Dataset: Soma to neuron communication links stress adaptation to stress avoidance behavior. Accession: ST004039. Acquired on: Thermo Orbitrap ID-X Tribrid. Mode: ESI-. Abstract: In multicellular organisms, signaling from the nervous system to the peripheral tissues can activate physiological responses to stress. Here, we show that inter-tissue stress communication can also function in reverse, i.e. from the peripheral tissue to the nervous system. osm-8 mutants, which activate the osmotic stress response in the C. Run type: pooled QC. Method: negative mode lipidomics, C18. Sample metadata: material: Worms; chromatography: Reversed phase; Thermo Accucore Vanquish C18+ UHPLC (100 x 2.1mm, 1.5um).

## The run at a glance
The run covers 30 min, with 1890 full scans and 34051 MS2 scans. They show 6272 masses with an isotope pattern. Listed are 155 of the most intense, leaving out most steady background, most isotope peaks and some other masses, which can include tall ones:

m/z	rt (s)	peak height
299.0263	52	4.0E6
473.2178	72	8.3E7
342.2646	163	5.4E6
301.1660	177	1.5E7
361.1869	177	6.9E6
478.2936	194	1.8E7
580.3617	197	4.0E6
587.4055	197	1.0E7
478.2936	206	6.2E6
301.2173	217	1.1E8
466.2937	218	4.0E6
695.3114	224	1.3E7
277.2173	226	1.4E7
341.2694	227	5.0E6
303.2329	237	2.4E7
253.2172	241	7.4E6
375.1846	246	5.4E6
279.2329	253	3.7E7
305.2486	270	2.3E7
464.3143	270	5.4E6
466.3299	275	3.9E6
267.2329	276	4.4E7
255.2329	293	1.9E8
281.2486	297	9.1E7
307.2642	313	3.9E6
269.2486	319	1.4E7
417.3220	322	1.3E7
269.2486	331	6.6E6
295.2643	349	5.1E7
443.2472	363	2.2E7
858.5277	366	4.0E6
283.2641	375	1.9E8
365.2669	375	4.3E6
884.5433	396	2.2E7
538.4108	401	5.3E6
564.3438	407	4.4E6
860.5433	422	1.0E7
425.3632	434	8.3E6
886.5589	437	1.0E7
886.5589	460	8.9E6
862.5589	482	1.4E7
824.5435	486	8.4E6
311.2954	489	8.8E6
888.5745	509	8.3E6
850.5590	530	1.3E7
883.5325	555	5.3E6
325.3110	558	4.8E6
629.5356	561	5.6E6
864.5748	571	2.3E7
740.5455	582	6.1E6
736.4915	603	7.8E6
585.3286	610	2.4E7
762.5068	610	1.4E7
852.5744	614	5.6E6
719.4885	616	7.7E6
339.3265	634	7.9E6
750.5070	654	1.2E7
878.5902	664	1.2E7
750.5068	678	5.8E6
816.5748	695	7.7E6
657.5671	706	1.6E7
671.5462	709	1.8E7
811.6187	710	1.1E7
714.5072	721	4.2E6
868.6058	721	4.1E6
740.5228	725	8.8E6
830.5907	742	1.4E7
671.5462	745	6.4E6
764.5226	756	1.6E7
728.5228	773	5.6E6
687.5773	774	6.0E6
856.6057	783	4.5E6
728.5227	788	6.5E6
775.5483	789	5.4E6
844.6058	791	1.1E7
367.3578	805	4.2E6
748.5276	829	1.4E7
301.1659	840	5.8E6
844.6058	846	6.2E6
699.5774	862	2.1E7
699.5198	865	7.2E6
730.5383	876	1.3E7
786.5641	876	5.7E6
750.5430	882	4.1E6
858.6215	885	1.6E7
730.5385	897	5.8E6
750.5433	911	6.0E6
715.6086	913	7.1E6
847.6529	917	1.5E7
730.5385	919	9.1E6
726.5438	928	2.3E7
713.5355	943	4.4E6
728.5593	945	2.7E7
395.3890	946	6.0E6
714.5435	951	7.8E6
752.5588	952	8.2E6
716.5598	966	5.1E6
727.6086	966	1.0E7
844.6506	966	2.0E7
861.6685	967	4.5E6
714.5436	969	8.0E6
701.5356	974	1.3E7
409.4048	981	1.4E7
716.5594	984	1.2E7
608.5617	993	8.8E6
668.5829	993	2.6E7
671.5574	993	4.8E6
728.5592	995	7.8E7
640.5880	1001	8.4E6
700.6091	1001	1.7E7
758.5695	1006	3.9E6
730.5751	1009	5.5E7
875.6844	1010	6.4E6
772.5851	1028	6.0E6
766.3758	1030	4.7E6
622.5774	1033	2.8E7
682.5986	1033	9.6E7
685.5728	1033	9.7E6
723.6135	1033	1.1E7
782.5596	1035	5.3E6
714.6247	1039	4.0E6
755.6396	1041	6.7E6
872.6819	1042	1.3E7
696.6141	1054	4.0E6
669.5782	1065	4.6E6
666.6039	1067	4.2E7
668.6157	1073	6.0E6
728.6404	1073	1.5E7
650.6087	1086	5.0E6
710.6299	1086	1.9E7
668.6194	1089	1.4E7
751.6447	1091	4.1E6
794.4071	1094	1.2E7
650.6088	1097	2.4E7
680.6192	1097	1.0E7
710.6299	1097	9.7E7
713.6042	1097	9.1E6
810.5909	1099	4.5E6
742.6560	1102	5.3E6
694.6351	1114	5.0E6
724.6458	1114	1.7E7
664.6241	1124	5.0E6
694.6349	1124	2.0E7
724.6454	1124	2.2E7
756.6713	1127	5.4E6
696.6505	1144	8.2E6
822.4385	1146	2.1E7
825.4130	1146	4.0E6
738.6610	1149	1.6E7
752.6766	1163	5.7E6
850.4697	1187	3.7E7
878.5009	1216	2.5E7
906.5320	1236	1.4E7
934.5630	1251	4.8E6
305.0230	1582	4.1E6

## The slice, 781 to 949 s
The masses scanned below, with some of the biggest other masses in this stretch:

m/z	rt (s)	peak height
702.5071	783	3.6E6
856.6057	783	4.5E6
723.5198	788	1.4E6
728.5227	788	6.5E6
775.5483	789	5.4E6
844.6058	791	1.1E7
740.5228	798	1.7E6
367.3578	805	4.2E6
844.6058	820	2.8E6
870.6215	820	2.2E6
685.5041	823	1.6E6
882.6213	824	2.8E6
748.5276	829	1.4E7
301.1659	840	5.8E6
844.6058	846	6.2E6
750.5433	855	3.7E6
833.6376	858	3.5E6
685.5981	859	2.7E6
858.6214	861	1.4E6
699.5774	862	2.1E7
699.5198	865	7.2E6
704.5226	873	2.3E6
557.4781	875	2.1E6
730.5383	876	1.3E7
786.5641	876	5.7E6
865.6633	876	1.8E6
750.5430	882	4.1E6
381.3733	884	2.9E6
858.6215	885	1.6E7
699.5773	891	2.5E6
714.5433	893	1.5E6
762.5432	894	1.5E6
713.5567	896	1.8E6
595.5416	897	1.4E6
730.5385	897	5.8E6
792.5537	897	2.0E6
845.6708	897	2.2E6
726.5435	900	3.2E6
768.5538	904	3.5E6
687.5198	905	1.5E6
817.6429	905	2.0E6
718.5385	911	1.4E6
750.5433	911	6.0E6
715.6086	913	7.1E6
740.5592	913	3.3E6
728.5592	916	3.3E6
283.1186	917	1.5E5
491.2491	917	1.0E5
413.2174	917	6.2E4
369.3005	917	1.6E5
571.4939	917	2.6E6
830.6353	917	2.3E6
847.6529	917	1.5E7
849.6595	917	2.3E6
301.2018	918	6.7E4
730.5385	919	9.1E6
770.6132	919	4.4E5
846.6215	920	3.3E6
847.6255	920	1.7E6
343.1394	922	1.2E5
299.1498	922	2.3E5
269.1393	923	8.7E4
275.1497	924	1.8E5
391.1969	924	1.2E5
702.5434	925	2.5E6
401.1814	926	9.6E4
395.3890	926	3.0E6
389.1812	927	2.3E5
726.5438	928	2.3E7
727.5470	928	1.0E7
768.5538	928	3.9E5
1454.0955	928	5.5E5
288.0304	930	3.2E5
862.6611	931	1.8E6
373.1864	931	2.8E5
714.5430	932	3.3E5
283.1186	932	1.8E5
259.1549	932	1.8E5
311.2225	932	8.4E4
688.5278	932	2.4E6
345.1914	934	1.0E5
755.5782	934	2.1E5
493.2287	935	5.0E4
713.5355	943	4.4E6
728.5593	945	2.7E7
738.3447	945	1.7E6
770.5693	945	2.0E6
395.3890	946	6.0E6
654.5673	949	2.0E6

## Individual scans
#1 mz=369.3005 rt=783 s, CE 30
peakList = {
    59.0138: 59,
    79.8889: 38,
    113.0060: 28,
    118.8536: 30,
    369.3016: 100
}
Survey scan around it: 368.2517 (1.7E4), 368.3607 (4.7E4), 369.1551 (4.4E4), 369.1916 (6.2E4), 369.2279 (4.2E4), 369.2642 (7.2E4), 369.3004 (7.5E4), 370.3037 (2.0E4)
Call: The ion is C22H41O4-. The spectrum may be mixed.

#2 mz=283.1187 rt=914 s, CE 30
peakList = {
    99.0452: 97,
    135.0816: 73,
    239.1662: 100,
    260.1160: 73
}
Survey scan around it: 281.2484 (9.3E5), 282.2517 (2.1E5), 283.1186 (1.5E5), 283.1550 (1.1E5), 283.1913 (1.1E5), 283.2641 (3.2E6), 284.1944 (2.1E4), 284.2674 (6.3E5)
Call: The ion is C14H19O6-. This scan alone may not settle the call. The spectrum may be mixed.

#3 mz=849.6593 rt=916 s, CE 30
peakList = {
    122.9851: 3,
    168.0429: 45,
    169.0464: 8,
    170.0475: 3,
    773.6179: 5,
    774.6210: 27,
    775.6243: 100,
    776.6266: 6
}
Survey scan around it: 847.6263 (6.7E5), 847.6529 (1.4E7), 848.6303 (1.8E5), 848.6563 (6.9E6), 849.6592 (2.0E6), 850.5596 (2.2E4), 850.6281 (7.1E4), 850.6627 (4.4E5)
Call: Likely the lipid SM 39:1;O3 (C44H89N2O7P, [M+CH3COO]-). What was isolated is the M+2 isotope of that ion.

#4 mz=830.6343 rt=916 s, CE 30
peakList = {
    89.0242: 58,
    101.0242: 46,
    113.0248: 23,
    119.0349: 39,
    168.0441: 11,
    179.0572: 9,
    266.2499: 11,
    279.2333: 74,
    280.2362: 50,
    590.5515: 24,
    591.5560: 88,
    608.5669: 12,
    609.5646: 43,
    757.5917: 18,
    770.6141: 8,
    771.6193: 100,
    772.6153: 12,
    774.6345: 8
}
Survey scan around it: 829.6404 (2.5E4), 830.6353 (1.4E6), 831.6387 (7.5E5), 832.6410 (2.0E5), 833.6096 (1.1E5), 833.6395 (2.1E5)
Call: Tentative composition C46H88NO11-.

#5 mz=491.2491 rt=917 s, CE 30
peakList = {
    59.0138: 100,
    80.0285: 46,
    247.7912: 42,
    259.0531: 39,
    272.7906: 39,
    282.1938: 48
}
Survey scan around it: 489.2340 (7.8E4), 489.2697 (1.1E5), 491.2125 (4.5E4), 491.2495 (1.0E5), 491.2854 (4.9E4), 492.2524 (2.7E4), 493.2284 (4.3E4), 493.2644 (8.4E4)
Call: Tentative composition C23H39O11-. Another ion of the same compound would help confirm this. Much of the strong signal is not assigned to this ion.

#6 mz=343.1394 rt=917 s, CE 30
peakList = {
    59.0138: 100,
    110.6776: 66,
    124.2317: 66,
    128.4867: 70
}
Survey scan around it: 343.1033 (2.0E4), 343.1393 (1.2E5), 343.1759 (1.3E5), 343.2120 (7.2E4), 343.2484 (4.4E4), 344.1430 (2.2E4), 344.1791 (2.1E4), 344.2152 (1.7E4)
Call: The ion is C16H23O8-. This scan alone may not settle the call. Much of the strong signal is not assigned to this ion. The spectrum may be mixed.

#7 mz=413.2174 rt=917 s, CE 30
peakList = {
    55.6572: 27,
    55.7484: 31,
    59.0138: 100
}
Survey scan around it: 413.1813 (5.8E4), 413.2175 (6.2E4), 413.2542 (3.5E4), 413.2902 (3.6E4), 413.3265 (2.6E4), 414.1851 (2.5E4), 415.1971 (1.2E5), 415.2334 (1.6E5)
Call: Tentative composition C21H33O8-. This scan alone may not settle the call. The spectrum may be mixed.
Fragment ions:
m/z 59.0138 C2H3O2-
Ranked candidates for C20H32O6 [M+HCOO]-:
0.21 Platenolide A, CCC1CC(C)C(=O)C=CC=CCC(C)OC(=O)CC(O)C(OC)C1O
0.79 none of these

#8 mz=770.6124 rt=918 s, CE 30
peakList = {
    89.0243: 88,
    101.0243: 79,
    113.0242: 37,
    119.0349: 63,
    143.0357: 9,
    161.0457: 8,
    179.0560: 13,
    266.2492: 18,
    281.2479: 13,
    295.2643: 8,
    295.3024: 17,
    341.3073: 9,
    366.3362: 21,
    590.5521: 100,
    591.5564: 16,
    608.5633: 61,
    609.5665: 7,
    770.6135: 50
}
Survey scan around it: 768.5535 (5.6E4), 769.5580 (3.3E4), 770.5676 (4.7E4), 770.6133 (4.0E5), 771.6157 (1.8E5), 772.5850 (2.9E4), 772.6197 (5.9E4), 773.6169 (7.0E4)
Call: Likely formula C44H85NO9 ([M-H]-, ion C44H84NO9-).
Fragment ions:
m/z 770.6135 C44H84NO9- (precursor)
m/z 608.5633 C38H74NO4- (C6H10O5 lost)
m/z 590.5521 C38H72NO3- (C6H12O6 lost)
m/z 295.2643 C19H35O2-
m/z 281.2479 C18H33O2-
m/z 266.2492 C17H32NO-
m/z 179.0560 C6H11O6-
m/z 161.0457 C6H9O5-
m/z 143.0357 C6H7O4-
m/z 119.0349 C4H7O4-
m/z 113.0242 C5H5O3-
m/z 101.0243 C4H5O3-
m/z 89.0243 C3H5O3-

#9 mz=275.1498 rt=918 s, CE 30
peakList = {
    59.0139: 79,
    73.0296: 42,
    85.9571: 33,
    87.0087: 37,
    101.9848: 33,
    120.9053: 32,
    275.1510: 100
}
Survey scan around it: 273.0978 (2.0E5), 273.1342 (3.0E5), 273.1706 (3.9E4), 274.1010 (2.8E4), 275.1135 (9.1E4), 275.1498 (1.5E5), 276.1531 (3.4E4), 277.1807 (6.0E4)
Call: Tentative composition C13H23O6-.
Fragment ions:
m/z 275.1510 C13H23O6- (precursor)
m/z 87.0087 C3H3O3- (C10H20O3 lost)
m/z 73.0296 C3H5O2-
m/z 59.0139 C2H3O2-

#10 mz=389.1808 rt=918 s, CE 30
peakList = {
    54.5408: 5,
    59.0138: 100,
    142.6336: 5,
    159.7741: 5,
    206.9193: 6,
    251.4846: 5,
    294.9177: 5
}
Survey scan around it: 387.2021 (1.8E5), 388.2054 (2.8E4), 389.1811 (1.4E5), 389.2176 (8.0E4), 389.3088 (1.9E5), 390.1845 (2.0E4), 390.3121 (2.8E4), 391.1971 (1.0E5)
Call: Tentative composition C18H29O9-. The spectrum may be mixed.
Fragment ions:
m/z 59.0138 C2H3O2-

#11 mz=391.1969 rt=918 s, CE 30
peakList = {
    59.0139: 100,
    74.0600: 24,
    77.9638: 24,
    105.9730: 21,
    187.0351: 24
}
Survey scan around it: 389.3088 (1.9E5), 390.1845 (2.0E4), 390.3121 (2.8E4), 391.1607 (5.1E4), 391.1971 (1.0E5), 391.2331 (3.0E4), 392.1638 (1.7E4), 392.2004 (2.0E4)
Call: Tentative composition C18H31O9-.
Fragment ions:
m/z 59.0139 C2H3O2-

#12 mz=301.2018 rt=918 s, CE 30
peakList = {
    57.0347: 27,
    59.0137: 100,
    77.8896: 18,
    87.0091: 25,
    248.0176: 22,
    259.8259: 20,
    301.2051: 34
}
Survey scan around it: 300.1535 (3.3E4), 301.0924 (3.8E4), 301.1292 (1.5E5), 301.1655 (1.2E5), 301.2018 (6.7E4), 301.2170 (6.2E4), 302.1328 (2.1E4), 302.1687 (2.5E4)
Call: Tentative composition C16H29O5-. The spectrum may be mixed.
Fragment ions:
m/z 301.2051 C16H29O5- (precursor)
m/z 87.0091 C3H3O3-
m/z 59.0137 C2H3O2-
m/z 57.0347 C3H5O-

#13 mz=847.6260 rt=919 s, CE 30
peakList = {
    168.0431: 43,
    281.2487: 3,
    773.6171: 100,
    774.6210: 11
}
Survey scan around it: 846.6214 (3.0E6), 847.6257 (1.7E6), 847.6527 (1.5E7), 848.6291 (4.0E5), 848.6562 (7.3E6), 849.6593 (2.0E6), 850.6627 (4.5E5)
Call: Tentative composition C46H89NO10P-. What was isolated is the M+1 isotope of that ion. The spectrum may be mixed.

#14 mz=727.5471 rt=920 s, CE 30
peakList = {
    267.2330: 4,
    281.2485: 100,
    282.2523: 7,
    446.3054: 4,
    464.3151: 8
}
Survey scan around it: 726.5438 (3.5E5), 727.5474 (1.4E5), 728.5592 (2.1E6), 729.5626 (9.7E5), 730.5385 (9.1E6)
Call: Lipid PE O-36:3 (C41H78NO7P, [M-H]-); chains and positions are not fixed. What was isolated is the M+1 isotope of that ion.

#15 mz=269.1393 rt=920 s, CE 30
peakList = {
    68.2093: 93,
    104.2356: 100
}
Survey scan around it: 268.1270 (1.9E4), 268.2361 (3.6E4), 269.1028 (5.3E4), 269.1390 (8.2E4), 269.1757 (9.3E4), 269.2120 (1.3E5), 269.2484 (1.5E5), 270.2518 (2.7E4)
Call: Tentative composition C14H21O5-. This scan alone may not settle the call. The spectrum may be mixed.

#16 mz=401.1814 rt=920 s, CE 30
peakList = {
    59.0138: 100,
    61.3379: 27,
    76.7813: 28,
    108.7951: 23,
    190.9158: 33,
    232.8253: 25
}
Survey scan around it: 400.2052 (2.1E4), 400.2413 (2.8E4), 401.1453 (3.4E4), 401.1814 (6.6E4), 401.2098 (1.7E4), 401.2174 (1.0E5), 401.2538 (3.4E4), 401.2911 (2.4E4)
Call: Tentative composition C19H29O9-. Much of the strong signal is not assigned to this ion. The spectrum may be mixed.

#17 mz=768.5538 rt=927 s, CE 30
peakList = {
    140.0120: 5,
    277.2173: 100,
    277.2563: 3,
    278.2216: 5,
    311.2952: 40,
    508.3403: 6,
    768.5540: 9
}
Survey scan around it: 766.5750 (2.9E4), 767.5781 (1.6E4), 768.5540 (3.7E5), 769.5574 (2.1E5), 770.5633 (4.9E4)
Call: Level 3: PE 18:3_20:0 | C43H80NO8P | [M-H]-.
Fragment ions:
m/z 768.5540 C43H79NO8P- (precursor)
m/z 508.3403 C25H51NO7P-
m/z 311.2952 C20H39O2-
m/z 277.2173 C18H29O2-
m/z 140.0120 C2H7NO4P-

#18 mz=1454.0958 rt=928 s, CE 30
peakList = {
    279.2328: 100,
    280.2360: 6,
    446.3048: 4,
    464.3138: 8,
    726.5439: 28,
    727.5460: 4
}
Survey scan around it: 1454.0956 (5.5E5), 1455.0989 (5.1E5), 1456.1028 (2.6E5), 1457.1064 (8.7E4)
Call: The ion is C82H155N2O14P2-. Another ion of the same compound would help confirm this.
Fragment ions:
m/z 464.3138 C23H47NO6P-
m/z 446.3048 C23H45NO5P-
m/z 279.2328 C18H31O2-

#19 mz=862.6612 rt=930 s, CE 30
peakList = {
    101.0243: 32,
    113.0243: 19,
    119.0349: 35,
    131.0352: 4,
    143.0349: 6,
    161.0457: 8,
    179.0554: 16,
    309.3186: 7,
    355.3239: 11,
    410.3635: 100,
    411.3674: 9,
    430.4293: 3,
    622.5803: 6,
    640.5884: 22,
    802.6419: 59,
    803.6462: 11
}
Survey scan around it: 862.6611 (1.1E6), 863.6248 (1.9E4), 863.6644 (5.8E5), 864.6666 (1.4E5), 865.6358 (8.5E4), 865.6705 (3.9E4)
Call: Likely formula C45H89NO10 ([M+CH3COO]-, ion C47H92NO12-).
Fragment ions:
m/z 802.6419 C45H88NO10- (C2H4O2 lost)
m/z 640.5884 C39H78NO5-
m/z 410.3635 C25H48NO3-
m/z 355.3239 C25H41N-•
m/z 179.0554 C6H11O6-
m/z 161.0457 C6H9O5-
m/z 143.0349 C6H7O4-
m/z 131.0352 C5H7O4-
m/z 119.0349 C4H7O4-
m/z 113.0243 C5H5O3-
m/z 101.0243 C4H5O3-

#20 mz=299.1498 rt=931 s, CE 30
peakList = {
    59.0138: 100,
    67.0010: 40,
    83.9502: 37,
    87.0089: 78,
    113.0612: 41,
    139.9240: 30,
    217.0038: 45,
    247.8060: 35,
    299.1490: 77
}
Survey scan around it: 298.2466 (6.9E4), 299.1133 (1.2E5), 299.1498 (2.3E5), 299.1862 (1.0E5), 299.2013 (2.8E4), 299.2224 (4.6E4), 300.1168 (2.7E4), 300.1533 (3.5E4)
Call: The ion is C15H23O6-. This scan alone may not settle the call. The spectrum may be mixed.
Fragment ions:
m/z 299.1490 C15H23O6- (precursor)
m/z 113.0612 C6H9O2- (C9H14O4 lost)
m/z 87.0089 C3H3O3-
m/z 59.0138 C2H3O2-

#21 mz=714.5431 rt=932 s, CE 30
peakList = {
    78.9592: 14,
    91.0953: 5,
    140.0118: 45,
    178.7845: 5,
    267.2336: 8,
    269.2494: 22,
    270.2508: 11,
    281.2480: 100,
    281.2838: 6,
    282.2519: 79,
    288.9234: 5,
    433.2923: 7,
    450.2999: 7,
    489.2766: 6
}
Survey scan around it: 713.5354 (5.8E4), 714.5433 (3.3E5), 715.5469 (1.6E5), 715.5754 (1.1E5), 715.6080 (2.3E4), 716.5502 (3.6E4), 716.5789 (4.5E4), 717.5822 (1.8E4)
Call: Likely formula C40H78NO7P ([M-H]-, ion C40H77NO7P-).
Fragment ions:
m/z 450.2999 C22H45NO6P-
m/z 281.2480 C18H33O2-
m/z 269.2494 C17H33O2-
m/z 267.2336 C17H31O2-
m/z 140.0118 C2H7NO4P-
m/z 78.9592 O3P-

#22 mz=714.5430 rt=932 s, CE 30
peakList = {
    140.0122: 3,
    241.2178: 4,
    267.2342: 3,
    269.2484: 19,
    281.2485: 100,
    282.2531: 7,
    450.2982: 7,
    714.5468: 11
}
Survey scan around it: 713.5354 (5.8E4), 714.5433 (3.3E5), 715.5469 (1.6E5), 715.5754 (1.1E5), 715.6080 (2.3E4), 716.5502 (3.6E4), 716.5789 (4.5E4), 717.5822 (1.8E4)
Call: Likely formula C40H78NO7P ([M-H]-, ion C40H77NO7P-).
Fragment ions:
m/z 714.5468 C40H77NO7P- (precursor)
m/z 450.2982 C22H45NO6P-
m/z 281.2485 C18H33O2-
m/z 269.2484 C17H33O2-

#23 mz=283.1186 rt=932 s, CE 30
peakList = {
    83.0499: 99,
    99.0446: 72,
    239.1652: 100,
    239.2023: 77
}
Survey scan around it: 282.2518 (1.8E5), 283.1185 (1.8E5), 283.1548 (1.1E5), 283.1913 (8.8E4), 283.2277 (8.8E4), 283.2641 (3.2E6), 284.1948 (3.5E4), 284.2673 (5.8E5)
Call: Tentative composition C14H19O6-. This scan alone may not settle the call. The spectrum may be mixed.

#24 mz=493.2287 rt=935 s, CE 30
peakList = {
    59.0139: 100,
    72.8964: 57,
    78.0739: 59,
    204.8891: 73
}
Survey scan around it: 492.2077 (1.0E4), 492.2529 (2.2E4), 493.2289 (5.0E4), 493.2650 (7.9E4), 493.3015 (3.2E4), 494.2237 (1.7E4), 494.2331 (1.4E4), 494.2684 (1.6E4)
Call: Tentative composition C22H37O12-. Another ion of the same compound would help confirm this. Much of the strong signal is not assigned to this ion. The spectrum may be mixed.

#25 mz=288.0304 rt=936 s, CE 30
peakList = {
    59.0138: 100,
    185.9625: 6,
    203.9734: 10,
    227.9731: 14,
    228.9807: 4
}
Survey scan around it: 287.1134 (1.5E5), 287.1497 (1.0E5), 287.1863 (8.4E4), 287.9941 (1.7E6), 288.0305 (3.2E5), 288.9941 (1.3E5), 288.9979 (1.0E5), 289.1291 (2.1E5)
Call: Ranked ion formulas (unconfirmed): C7H15NO7PS- 0.09. The spectrum may be mixed.

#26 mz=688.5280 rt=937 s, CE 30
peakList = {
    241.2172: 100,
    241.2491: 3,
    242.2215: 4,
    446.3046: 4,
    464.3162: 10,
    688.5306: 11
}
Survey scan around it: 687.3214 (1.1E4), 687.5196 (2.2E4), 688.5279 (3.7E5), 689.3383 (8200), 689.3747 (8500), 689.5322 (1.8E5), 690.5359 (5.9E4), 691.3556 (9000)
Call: Likely formula C38H76NO7P ([M-H]-, ion C38H75NO7P-).
Fragment ions:
m/z 688.5306 C38H75NO7P- (precursor)
m/z 446.3046 C23H45NO5P-
m/z 241.2172 C15H29O2-

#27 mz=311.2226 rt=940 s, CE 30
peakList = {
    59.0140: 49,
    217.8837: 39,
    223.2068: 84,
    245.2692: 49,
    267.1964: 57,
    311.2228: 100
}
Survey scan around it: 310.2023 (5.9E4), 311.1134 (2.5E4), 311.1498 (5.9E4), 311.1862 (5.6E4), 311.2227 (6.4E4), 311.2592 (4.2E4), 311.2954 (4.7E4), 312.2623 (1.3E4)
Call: The ion is C18H31O4-.
Fragment ions:
m/z 311.2228 C18H31O4- (precursor)
m/z 267.1964 C16H27O3- (C2H4O lost)
m/z 223.2068 C15H27O- (C3H4O3 lost)
m/z 59.0140 C2H3O2-

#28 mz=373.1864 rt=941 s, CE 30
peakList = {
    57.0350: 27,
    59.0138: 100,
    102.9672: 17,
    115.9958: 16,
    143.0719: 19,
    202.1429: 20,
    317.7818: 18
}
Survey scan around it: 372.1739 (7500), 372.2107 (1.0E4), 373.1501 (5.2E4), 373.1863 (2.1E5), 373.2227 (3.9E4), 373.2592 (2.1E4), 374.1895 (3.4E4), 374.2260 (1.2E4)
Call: The ion is C18H29O8-.
Fragment ions:
m/z 143.0719 C7H11O3-
m/z 59.0138 C2H3O2-
m/z 57.0350 C3H5O-

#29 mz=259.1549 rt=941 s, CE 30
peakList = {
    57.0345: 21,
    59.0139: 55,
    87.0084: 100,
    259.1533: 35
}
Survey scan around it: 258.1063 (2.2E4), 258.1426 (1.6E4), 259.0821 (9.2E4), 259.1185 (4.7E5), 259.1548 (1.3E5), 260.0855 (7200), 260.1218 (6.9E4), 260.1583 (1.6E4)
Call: The ion is C13H23O5-.
Fragment ions:
m/z 259.1533 C13H23O5- (precursor)
m/z 87.0084 C3H3O3- (C10H20O2 lost)
m/z 59.0139 C2H3O2-
m/z 57.0345 C3H5O-

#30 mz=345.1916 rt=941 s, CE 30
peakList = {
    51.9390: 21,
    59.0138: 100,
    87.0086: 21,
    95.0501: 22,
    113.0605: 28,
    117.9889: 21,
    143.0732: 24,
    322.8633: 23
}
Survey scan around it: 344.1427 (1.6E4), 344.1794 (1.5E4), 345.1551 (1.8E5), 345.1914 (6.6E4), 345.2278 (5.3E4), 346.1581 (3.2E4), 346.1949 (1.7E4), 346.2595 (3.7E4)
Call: The ion is C17H29O7-.
Fragment ions:
m/z 113.0605 C6H9O2-
m/z 95.0501 C6H7O-
m/z 87.0086 C3H3O3-
m/z 59.0138 C2H3O2-

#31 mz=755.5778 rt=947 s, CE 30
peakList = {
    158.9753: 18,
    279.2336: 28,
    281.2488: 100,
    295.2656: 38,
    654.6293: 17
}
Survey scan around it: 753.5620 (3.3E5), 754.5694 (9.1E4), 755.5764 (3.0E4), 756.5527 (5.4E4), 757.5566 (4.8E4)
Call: Likely the lipid PE O-38:3 (C43H82NO7P, [M-H]-). What was isolated is the M+1 isotope of that ion.

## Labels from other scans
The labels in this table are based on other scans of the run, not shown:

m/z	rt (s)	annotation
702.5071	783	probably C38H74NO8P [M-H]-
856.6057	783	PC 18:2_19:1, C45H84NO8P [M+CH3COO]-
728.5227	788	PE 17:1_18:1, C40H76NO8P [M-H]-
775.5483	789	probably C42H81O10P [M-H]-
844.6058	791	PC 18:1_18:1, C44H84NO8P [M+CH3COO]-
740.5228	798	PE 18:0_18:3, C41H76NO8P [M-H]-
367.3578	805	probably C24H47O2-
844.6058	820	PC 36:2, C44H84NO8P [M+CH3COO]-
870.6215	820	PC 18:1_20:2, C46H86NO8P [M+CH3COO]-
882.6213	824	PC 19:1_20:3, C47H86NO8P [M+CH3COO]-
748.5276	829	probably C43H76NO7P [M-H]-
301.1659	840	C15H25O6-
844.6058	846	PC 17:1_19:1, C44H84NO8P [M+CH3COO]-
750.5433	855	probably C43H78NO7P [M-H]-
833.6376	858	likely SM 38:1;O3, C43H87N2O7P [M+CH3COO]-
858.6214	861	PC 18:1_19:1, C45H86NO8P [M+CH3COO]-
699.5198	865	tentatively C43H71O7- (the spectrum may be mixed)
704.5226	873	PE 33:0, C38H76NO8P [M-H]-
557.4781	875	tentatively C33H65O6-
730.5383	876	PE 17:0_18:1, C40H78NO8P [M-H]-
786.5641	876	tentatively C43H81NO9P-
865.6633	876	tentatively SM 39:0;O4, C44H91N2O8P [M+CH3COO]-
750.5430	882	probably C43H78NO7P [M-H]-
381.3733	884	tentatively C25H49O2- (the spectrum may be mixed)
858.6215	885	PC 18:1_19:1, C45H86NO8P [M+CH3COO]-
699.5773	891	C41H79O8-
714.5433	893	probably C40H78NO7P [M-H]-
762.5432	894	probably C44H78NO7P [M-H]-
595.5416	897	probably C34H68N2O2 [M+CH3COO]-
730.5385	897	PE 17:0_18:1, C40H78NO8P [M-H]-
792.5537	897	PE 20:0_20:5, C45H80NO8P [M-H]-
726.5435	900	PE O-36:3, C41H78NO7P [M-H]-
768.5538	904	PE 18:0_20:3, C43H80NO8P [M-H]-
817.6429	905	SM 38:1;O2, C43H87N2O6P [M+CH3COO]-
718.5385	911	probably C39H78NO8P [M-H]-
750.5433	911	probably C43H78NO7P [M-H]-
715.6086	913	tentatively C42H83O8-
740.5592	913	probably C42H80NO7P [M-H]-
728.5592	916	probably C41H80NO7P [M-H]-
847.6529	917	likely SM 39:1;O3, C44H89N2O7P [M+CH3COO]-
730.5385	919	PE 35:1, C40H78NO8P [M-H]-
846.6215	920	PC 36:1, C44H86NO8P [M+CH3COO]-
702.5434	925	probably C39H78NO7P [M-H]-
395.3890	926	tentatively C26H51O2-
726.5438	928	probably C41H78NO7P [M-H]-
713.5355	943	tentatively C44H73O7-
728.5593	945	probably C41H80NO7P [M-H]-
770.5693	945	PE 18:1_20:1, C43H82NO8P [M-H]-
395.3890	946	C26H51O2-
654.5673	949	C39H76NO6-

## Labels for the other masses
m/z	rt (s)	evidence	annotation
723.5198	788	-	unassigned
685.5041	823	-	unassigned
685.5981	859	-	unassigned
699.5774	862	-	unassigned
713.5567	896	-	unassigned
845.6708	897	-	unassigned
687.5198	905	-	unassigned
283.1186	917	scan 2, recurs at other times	probably C14H19O6- (the spectrum may be mixed) (perhaps background, or a peak's tail)
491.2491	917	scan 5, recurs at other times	tentatively C23H39O11- (the spectrum may be mixed) (perhaps background, or a peak's tail)
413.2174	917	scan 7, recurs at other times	tentatively C21H33O8- (the spectrum may be mixed) (perhaps background, or a peak's tail)
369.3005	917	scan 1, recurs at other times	probably C22H41O4- (the spectrum may be mixed) (perhaps background, or a peak's tail)
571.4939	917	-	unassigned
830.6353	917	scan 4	tentatively C46H88NO11-
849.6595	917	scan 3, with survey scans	probably an isotope peak of 847.6529
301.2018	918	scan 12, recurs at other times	tentatively C16H29O5- (the spectrum may be mixed) (perhaps background, or a peak's tail)
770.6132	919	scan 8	probably C44H85NO9 [M-H]-
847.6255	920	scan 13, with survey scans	probably an isotope peak of 846.6215
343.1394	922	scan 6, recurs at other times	probably C16H23O8- (the spectrum may be mixed) (perhaps background, or a peak's tail)
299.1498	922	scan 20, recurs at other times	probably C15H23O6- (the spectrum may be mixed) (perhaps background, or a peak's tail)
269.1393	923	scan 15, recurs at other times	tentatively C14H21O5- (the spectrum may be mixed) (perhaps background, or a peak's tail)
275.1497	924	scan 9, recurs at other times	tentatively C13H23O6- (perhaps background, or a peak's tail)
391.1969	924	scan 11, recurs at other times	tentatively C18H31O9- (perhaps background, or a peak's tail)
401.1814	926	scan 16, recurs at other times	tentatively C19H29O9- (the spectrum may be mixed) (perhaps background, or a peak's tail)
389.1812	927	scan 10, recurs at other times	tentatively C18H29O9- (the spectrum may be mixed) (perhaps background, or a peak's tail)
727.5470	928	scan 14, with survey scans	probably an isotope peak of 726.5438
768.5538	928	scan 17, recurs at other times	PE 18:3_20:0, C43H80NO8P [M-H]- (perhaps background, or a peak's tail)
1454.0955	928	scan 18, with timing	probably [2M-H]- of the molecule that gives 726.5438 (C41H78NO7P)
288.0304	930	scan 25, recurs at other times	unassigned (perhaps background, or a peak's tail)
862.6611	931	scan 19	probably C45H89NO10 [M+CH3COO]-
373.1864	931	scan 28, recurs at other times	C18H29O8- (perhaps background, or a peak's tail)
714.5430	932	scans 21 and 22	probably C40H78NO7P [M-H]-
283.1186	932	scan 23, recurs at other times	tentatively C14H19O6- (the spectrum may be mixed) (perhaps background, or a peak's tail)
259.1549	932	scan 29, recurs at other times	C13H23O5- (perhaps background, or a peak's tail)
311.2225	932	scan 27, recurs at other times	C18H31O4- (perhaps background, or a peak's tail)
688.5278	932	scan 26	probably C38H76NO7P [M-H]-
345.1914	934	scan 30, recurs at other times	C17H29O7- (perhaps background, or a peak's tail)
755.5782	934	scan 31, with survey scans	probably an isotope peak of 754.5737
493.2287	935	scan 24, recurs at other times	tentatively C22H37O12- (the spectrum may be mixed) (perhaps background, or a peak's tail)
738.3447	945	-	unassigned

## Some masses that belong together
- At 928 s, 2 masses probably come from one molecule, C41H78NO7P: 726.5438 [M-H]- and 1454.0955 [2M-H]-.